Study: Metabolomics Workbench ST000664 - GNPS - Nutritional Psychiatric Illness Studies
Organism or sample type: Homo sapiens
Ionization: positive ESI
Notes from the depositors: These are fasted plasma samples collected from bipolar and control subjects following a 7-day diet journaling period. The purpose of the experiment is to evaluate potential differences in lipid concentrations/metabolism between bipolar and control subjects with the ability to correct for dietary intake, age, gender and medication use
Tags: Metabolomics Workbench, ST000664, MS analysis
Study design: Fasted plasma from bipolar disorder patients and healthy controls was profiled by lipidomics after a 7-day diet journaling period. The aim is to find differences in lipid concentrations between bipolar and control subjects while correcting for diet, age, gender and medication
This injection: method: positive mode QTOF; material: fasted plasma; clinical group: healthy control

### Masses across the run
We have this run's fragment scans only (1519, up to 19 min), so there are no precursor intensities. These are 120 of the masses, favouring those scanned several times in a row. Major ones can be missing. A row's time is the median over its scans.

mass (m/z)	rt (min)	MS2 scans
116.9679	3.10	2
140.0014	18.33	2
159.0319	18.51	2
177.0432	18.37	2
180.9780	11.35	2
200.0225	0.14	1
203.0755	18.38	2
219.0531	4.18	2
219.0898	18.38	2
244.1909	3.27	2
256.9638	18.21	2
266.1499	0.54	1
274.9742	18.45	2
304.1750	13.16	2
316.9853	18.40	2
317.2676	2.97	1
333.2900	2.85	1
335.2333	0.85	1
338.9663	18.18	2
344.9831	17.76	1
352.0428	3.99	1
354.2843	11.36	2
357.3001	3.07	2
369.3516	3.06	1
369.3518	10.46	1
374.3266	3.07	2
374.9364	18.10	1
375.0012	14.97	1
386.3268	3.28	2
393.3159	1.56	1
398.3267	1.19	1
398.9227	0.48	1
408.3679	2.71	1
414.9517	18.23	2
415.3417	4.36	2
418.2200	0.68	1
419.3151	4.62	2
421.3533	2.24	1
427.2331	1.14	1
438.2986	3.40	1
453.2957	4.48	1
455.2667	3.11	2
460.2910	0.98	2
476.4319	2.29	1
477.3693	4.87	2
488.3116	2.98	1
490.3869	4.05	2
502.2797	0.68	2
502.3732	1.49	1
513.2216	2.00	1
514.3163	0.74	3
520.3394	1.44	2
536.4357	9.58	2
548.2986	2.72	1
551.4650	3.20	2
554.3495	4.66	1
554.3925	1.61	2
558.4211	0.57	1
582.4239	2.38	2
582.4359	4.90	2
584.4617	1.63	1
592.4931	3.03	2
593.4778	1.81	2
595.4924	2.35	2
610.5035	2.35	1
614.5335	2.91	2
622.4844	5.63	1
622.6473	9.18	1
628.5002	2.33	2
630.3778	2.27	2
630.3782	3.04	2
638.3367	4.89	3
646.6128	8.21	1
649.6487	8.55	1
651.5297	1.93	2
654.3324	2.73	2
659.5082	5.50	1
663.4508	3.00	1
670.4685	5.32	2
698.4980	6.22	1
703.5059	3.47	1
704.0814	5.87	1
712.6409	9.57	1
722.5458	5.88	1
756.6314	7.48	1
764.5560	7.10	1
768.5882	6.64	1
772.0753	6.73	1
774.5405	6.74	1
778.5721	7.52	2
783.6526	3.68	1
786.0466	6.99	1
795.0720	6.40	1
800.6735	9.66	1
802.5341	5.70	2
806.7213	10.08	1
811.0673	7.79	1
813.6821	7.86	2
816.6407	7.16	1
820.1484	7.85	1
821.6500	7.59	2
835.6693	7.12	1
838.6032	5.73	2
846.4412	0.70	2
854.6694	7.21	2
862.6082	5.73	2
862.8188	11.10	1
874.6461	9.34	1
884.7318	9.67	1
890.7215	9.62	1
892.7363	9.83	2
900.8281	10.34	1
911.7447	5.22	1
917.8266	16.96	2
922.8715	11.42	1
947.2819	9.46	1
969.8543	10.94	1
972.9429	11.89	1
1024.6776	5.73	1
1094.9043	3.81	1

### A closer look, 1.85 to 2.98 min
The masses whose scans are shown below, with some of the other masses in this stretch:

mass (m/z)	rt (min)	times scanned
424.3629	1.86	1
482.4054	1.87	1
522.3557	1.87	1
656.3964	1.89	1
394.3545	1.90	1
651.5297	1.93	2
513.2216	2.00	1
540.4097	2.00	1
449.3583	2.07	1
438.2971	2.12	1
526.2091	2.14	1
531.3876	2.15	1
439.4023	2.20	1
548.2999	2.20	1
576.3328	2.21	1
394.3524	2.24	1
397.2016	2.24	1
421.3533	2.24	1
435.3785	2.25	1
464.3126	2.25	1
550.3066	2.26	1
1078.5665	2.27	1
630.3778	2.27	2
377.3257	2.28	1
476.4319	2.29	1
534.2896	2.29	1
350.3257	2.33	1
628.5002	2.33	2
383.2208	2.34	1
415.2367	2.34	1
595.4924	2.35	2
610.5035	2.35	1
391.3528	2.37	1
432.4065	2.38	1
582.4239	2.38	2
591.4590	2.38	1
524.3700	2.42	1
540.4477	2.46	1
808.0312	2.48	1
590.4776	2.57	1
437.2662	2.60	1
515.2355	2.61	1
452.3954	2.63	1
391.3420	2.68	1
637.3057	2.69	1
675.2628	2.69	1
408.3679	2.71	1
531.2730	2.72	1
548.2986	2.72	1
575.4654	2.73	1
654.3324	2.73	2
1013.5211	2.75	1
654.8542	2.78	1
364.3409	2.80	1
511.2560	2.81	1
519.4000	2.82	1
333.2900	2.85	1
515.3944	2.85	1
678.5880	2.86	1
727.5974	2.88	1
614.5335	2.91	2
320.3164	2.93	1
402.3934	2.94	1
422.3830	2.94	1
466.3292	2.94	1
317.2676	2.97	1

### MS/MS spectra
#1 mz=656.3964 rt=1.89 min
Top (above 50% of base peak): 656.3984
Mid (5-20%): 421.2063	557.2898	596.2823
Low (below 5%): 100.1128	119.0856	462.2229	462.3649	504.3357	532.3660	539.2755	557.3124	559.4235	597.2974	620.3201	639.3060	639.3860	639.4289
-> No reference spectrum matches. No formula scored well. Small ions: 119.0856 C9H11+, 100.1128 C6H14N+.

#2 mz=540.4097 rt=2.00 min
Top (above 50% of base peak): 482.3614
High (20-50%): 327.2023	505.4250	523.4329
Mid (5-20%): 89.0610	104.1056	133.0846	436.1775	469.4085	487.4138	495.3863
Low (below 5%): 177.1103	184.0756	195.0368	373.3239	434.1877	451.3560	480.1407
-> Ion formula probably C27H58NO9+. The call may need more than this one scan.

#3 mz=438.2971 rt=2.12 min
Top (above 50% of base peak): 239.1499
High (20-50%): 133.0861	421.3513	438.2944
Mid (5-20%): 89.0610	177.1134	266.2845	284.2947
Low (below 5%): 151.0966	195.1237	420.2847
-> Ion formula probably C21H45NO6P+.

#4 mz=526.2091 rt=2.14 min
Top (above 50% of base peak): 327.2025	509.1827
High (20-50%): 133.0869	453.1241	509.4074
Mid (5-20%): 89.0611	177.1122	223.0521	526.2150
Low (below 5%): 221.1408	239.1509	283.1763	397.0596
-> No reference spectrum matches. Tentative formulas, best first: C25H36NO9S+, score 0.26. Precursor loses NH3 to 509.1827. Small ions: 89.0611 C4H9O2+.

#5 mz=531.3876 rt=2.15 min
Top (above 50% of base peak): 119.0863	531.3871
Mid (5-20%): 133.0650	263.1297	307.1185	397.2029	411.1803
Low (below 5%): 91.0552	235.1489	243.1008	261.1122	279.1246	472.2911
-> Ion formula probably C27H56NaO8+. This ion alone may not settle the call.
Peak formulas, by exact mass: 531.3871 C27H56NaO8+ (precursor); 133.0650 C9H9O+; 119.0863 C9H11+

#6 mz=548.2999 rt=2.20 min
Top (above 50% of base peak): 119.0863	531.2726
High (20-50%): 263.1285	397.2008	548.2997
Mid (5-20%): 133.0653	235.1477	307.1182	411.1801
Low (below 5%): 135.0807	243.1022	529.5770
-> Likely formula C33H38O6 ([M+NH4]+, ion C33H42NO6+).
Peak formulas, by exact mass: 548.2997 C33H42NO6+ (precursor); 531.2726 C33H39O6+; 411.1801 C24H27O6+; 397.2008 C24H29O5+; 307.1182 C16H19O6+; 263.1285 C15H19O4+; 235.1477 C18H19+; 133.0653 C9H9O+; 119.0863 C9H11+

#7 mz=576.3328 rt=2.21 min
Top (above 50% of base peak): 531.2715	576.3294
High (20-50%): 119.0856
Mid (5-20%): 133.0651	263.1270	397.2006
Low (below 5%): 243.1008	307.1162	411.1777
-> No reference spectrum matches. Tentative formulas, best first: C35H46NO6+, score 0.10. Small ions: 119.0856 C9H11+.

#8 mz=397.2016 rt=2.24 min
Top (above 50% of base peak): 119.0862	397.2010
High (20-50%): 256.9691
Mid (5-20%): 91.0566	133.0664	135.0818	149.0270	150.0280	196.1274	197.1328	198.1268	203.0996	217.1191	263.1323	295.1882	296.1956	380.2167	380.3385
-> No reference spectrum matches. No formula scored well. Small ions: 135.0818 C9H11O+, 119.0862 C9H11+.

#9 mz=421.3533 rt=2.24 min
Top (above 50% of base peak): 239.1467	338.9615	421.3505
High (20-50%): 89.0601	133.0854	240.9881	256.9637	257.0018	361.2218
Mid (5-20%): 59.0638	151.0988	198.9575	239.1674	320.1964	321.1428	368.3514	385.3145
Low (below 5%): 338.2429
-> Ion formula probably C23H49O6+. A better scan would help confirm this.

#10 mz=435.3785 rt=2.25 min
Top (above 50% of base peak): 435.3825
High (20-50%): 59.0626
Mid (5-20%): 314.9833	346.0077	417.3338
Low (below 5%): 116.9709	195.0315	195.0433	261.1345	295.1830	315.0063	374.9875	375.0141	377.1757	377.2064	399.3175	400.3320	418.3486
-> Ion formula C23H51N2O5+; adduct and structure open. This ion alone may not settle the call.

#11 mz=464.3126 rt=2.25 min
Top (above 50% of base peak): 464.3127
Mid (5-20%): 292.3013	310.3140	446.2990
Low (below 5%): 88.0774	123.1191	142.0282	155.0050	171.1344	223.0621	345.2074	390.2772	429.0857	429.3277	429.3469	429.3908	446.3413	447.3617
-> Ion formula C23H47NO6P+; adduct and structure open. A better scan would help confirm this.

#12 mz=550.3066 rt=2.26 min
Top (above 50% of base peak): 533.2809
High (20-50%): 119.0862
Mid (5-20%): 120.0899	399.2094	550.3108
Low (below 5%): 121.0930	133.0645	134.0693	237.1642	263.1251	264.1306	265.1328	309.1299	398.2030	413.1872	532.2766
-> Ion formula probably C33H42NO6+. The selected precursor is its M+2 isotope peak.

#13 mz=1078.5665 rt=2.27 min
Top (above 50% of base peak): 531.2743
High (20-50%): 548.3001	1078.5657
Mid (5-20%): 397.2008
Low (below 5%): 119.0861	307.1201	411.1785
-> Elutes with scan 6, and the two masses fit one molecule, C33H38O6, as [M+NH4]+ there and [2M+NH4]+ here. That would make the ion C66H80NO12+.

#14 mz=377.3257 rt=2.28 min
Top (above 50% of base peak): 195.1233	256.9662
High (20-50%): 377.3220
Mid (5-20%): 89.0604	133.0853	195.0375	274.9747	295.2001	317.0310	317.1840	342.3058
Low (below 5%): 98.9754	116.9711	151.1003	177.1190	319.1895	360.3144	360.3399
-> Ion formula probably C21H45O5+.

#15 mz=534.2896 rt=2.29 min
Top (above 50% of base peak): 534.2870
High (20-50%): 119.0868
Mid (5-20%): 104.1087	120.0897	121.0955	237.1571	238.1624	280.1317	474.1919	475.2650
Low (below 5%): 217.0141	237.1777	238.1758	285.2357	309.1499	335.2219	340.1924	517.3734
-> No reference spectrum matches. No formula scored well. Small ions: 119.0868 C9H11+.

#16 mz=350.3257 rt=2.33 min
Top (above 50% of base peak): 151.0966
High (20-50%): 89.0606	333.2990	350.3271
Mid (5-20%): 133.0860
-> [M+NH4]+ of C19H40O4; a weak lead is 2-[2-(2-tridecoxyethoxy)ethoxy]ethanol, CCCCCCCCCCCCCOCCOCCOCCO or something close to it.
Peak formulas, by exact mass: 350.3271 C19H44NO4+ (precursor); 333.2990 C19H41O4+; 151.0966 C6H15O4+

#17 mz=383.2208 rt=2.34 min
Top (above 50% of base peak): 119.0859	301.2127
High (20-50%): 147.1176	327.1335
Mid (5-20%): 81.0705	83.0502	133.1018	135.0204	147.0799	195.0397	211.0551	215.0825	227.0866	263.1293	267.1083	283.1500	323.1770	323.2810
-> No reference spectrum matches. No formula scored well. Small ions: 147.1176 C11H15+, 133.1018 C10H13+, 119.0859 C9H11+, 83.0502 C5H7O+, 81.0705 C6H9+.

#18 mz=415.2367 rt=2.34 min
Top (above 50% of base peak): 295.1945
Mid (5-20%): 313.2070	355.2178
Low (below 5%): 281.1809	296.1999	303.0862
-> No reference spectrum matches. Tentative formulas, best first: C19H35N4O4S+, score 0.12. Precursor loses C2H4O2 to 355.2178.

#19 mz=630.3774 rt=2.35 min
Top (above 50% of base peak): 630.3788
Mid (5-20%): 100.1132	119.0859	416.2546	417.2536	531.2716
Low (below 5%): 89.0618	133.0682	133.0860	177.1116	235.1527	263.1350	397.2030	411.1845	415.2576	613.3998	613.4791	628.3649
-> Ion formula probably C28H52N7O9+. The call may need more than this one scan.
Peak formulas, by exact mass: 630.3788 C28H52N7O9+ (precursor); 417.2536 C15H37N4O9+; 416.2546 C18H34N5O6+; 415.2576 C19H35N4O6+; 411.1845 C13H27N6O9+; 397.2030 C13H29N6O8+; 263.1350 C9H19N4O5+; 177.1116 C8H17O4+; 133.0860 C6H13O3+; 119.0859 C9H11+; 100.1132 C6H14N+

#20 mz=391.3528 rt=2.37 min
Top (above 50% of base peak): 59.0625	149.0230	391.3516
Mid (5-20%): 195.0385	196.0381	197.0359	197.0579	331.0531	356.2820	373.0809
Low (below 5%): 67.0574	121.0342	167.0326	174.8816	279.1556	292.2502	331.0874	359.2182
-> Ion formula C21H47N2O4+; adduct and structure open. This ion alone may not settle the call.

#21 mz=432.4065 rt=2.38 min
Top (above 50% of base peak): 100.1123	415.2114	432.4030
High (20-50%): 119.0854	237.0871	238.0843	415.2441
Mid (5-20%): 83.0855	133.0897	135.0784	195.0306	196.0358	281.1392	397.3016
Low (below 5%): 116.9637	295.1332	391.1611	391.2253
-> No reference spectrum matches. No formula scored well. Small ions: 100.1123 C6H14N+, 83.0855 C6H11+.

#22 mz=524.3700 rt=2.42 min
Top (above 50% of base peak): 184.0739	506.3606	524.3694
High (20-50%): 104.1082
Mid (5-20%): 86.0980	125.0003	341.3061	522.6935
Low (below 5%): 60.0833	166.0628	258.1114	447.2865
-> Lipid: LPC 18:0 (C26H54NO7P, [M+H]+).
Peak formulas, by exact mass: 524.3694 C26H55NO7P+ (precursor); 506.3606 C26H53NO6P+; 447.2865 C23H44O6P+; 341.3061 C21H41O3+; 184.0739 C5H15NO4P+; 166.0628 C5H13NO3P+; 125.0003 C2H6O4P+; 104.1082 C5H14NO+; 86.0980 C5H12N+

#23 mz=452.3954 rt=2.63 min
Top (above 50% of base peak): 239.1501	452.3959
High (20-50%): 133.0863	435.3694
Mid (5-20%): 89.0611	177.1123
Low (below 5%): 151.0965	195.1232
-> Likely formula C24H50O6 ([M+NH4]+, ion C24H54NO6+). Likely class: Organooxygen compounds.
Candidates for C24H50O6 [M+NH4]+, with the chance of each: 0.43 CCCCCCCCCCCCCCOCCOCCOCCOCCOCCO; 0.05 CCCCCCCCCCCCC(C)OCCOCCOCCOCCOCCO (in silico); 0.52 something else
Peak formulas, by exact mass: 452.3959 C24H54NO6+ (precursor); 435.3694 C24H51O6+; 239.1501 C10H23O6+

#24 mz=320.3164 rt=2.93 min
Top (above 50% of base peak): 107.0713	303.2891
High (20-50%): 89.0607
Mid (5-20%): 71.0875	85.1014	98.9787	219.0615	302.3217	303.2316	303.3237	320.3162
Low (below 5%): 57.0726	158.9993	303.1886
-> [M+NH4]+ of C18H38O3; a weak lead is 2-(2-tetradecoxyethoxy)ethanol, CCCCCCCCCCCCCCOCCOCCO or something close to it.
Peak formulas, by exact mass: 320.3162 C18H42NO3+ (precursor); 303.2891 C18H39O3+; 107.0713 C4H11O3+; 85.1014 C6H13+

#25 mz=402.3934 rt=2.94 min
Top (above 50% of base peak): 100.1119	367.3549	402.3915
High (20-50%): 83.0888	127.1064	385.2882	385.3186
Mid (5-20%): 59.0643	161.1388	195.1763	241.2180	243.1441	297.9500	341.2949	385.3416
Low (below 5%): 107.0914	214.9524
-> Ion formula probably C24H52NO3+.
Candidates for C24H48O3 [M+NH4]+, with the chance of each: 0.10 24-hydroxytetracosanoate, O=C(O)CCCCCCCCCCCCCCCCCCCCCCCO; 0.07 5-hydroxytetracosanoic acid, CCCCCCCCCCCCCCCCCCCC(O)CCCC(=O)O; 0.03 hydroxytetracosanoate, CCCCCCCCCCCCCCCCCCCCCCC(O)C(=O)O; 0.80 something else
Peak formulas, by exact mass: 402.3915 C24H52NO3+ (precursor); 367.3549 C24H47O2+; 195.1763 C13H23O+; 100.1119 C6H14N+

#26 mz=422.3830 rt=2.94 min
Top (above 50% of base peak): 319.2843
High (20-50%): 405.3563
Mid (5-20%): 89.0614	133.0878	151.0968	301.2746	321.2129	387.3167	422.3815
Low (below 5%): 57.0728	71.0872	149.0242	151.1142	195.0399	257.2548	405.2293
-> Likely formula C23H48O5 ([M+NH4]+, ion C23H52NO5+).
Peak formulas, by exact mass: 422.3815 C23H52NO5+ (precursor); 405.3563 C23H49O5+; 319.2843 C18H39O4+; 151.0968 C6H15O4+

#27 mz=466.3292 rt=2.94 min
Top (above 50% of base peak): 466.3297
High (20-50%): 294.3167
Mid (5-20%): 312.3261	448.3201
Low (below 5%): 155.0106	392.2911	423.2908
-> Likely formula C23H48NO6P ([M+H]+, ion C23H49NO6P+).
Peak formulas, by exact mass: 466.3297 C23H49NO6P+ (precursor); 448.3201 C23H47NO5P+; 392.2911 C20H43NO4P+; 312.3261 C20H42NO+; 294.3167 C20H40N+

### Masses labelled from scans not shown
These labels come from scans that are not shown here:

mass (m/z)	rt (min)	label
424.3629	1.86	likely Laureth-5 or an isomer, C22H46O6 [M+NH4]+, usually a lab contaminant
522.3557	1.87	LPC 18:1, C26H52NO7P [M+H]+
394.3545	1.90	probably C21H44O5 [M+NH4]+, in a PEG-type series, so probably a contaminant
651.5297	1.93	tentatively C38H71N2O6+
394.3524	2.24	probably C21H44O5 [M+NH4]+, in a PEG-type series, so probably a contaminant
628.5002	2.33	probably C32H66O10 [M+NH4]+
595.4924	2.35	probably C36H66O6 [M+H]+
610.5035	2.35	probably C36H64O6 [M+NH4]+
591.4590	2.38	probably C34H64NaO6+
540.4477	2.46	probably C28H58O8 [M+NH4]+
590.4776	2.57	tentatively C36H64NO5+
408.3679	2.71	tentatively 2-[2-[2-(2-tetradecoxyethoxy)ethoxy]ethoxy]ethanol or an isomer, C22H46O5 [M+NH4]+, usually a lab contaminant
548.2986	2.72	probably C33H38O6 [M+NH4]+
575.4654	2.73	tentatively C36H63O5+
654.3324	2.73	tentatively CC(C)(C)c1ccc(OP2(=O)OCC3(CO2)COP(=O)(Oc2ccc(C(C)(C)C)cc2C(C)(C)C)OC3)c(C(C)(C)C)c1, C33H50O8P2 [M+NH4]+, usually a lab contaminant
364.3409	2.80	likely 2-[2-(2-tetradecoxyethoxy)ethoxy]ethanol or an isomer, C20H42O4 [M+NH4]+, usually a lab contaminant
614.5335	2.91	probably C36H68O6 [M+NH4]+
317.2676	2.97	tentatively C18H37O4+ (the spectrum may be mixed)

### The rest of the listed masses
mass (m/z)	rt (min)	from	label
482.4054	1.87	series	probably a PEG-type polymer or detergent, one of a series 44.026 Da apart in neutral mass
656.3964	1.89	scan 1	unassigned
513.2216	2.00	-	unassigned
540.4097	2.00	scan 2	tentatively C27H58NO9+
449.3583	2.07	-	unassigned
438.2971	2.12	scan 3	tentatively C21H45NO6P+
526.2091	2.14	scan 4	unassigned
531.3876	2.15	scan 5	tentatively C27H56NaO8+
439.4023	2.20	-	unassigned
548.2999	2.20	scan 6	probably C33H38O6 [M+NH4]+
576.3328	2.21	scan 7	unassigned
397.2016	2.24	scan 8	unassigned
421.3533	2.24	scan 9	tentatively C23H49O6+
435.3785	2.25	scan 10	probably C23H51N2O5+
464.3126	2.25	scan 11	probably C23H47NO6P+
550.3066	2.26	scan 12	perhaps an isotope peak of C33H42NO6+
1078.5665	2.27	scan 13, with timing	probably [2M+NH4]+ of the molecule that gives 548.2999 (C33H38O6)
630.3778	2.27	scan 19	tentatively C28H52N7O9+
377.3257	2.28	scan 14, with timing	probably [M+H]+ of the molecule that gives 394.3524 (C21H44O5), in a PEG-type series, so probably a contaminant
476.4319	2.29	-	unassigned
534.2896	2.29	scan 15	unassigned
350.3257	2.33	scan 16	tentatively 2-[2-(2-tridecoxyethoxy)ethoxy]ethanol or an isomer, C19H40O4 [M+NH4]+, usually a lab contaminant
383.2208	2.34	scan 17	unassigned
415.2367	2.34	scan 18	unassigned
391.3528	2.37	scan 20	probably C21H47N2O4+
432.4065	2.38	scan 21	unassigned
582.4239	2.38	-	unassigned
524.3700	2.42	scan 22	LPC 18:0, C26H54NO7P [M+H]+
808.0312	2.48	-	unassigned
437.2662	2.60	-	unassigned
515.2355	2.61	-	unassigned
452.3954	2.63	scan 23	probably C24H50O6 [M+NH4]+
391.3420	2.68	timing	probably [M+H]+ of the molecule that gives 408.3679 (C22H46O5), usually a lab contaminant
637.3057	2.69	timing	probably [M+H]+ of the molecule that gives 654.3324 (C33H50O8P2), usually a lab contaminant
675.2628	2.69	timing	probably [M+K]+ of the molecule that gives 654.3324 (C33H50O8P2), usually a lab contaminant
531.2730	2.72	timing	probably [M+H]+ of the molecule that gives 548.2986 (C33H38O6)
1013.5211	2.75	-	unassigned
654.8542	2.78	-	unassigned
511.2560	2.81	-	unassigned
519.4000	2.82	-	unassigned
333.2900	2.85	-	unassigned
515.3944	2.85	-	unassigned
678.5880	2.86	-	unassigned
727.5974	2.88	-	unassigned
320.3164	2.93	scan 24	tentatively 2-(2-tetradecoxyethoxy)ethanol or an isomer, C18H38O3 [M+NH4]+, usually a lab contaminant
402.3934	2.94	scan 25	tentatively C24H52NO3+
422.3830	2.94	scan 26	probably C23H48O5 [M+NH4]+
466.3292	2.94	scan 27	probably C23H48NO6P [M+H]+

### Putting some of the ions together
- At 2.20 min, 2 masses probably come from one molecule, C33H38O6: 548.2999 [M+NH4]+ and 1078.5665 [2M+NH4]+.
- At 2.24 min, 2 masses probably come from one molecule, C21H44O5, in a PEG-type series, so probably a contaminant: 394.3524 [M+NH4]+ and 377.3257 [M+H]+.
- At 2.71 min, 2 masses probably come from one molecule, tentatively 2-[2-[2-(2-tetradecoxyethoxy)ethoxy]ethoxy]ethanol or an isomer (C22H46O5), usually a lab contaminant: 408.3679 [M+NH4]+ and 391.3420 [M+H]+.
- At 2.72 min, 2 masses probably come from one molecule, C33H38O6: 548.2986 [M+NH4]+ and 531.2730 [M+H]+.
- At 2.73 min, 3 masses probably come from one molecule, tentatively CC(C)(C)c1ccc(OP2(=O)OCC3(CO2)COP(=O)(Oc2ccc(C(C)(C)C)cc2C(C)(C)C)OC3)c(C(C)(C)C)c1 (C33H50O8P2), usually a lab contaminant: 654.3324 [M+NH4]+, 637.3057 [M+H]+ and 675.2628 [M+K]+.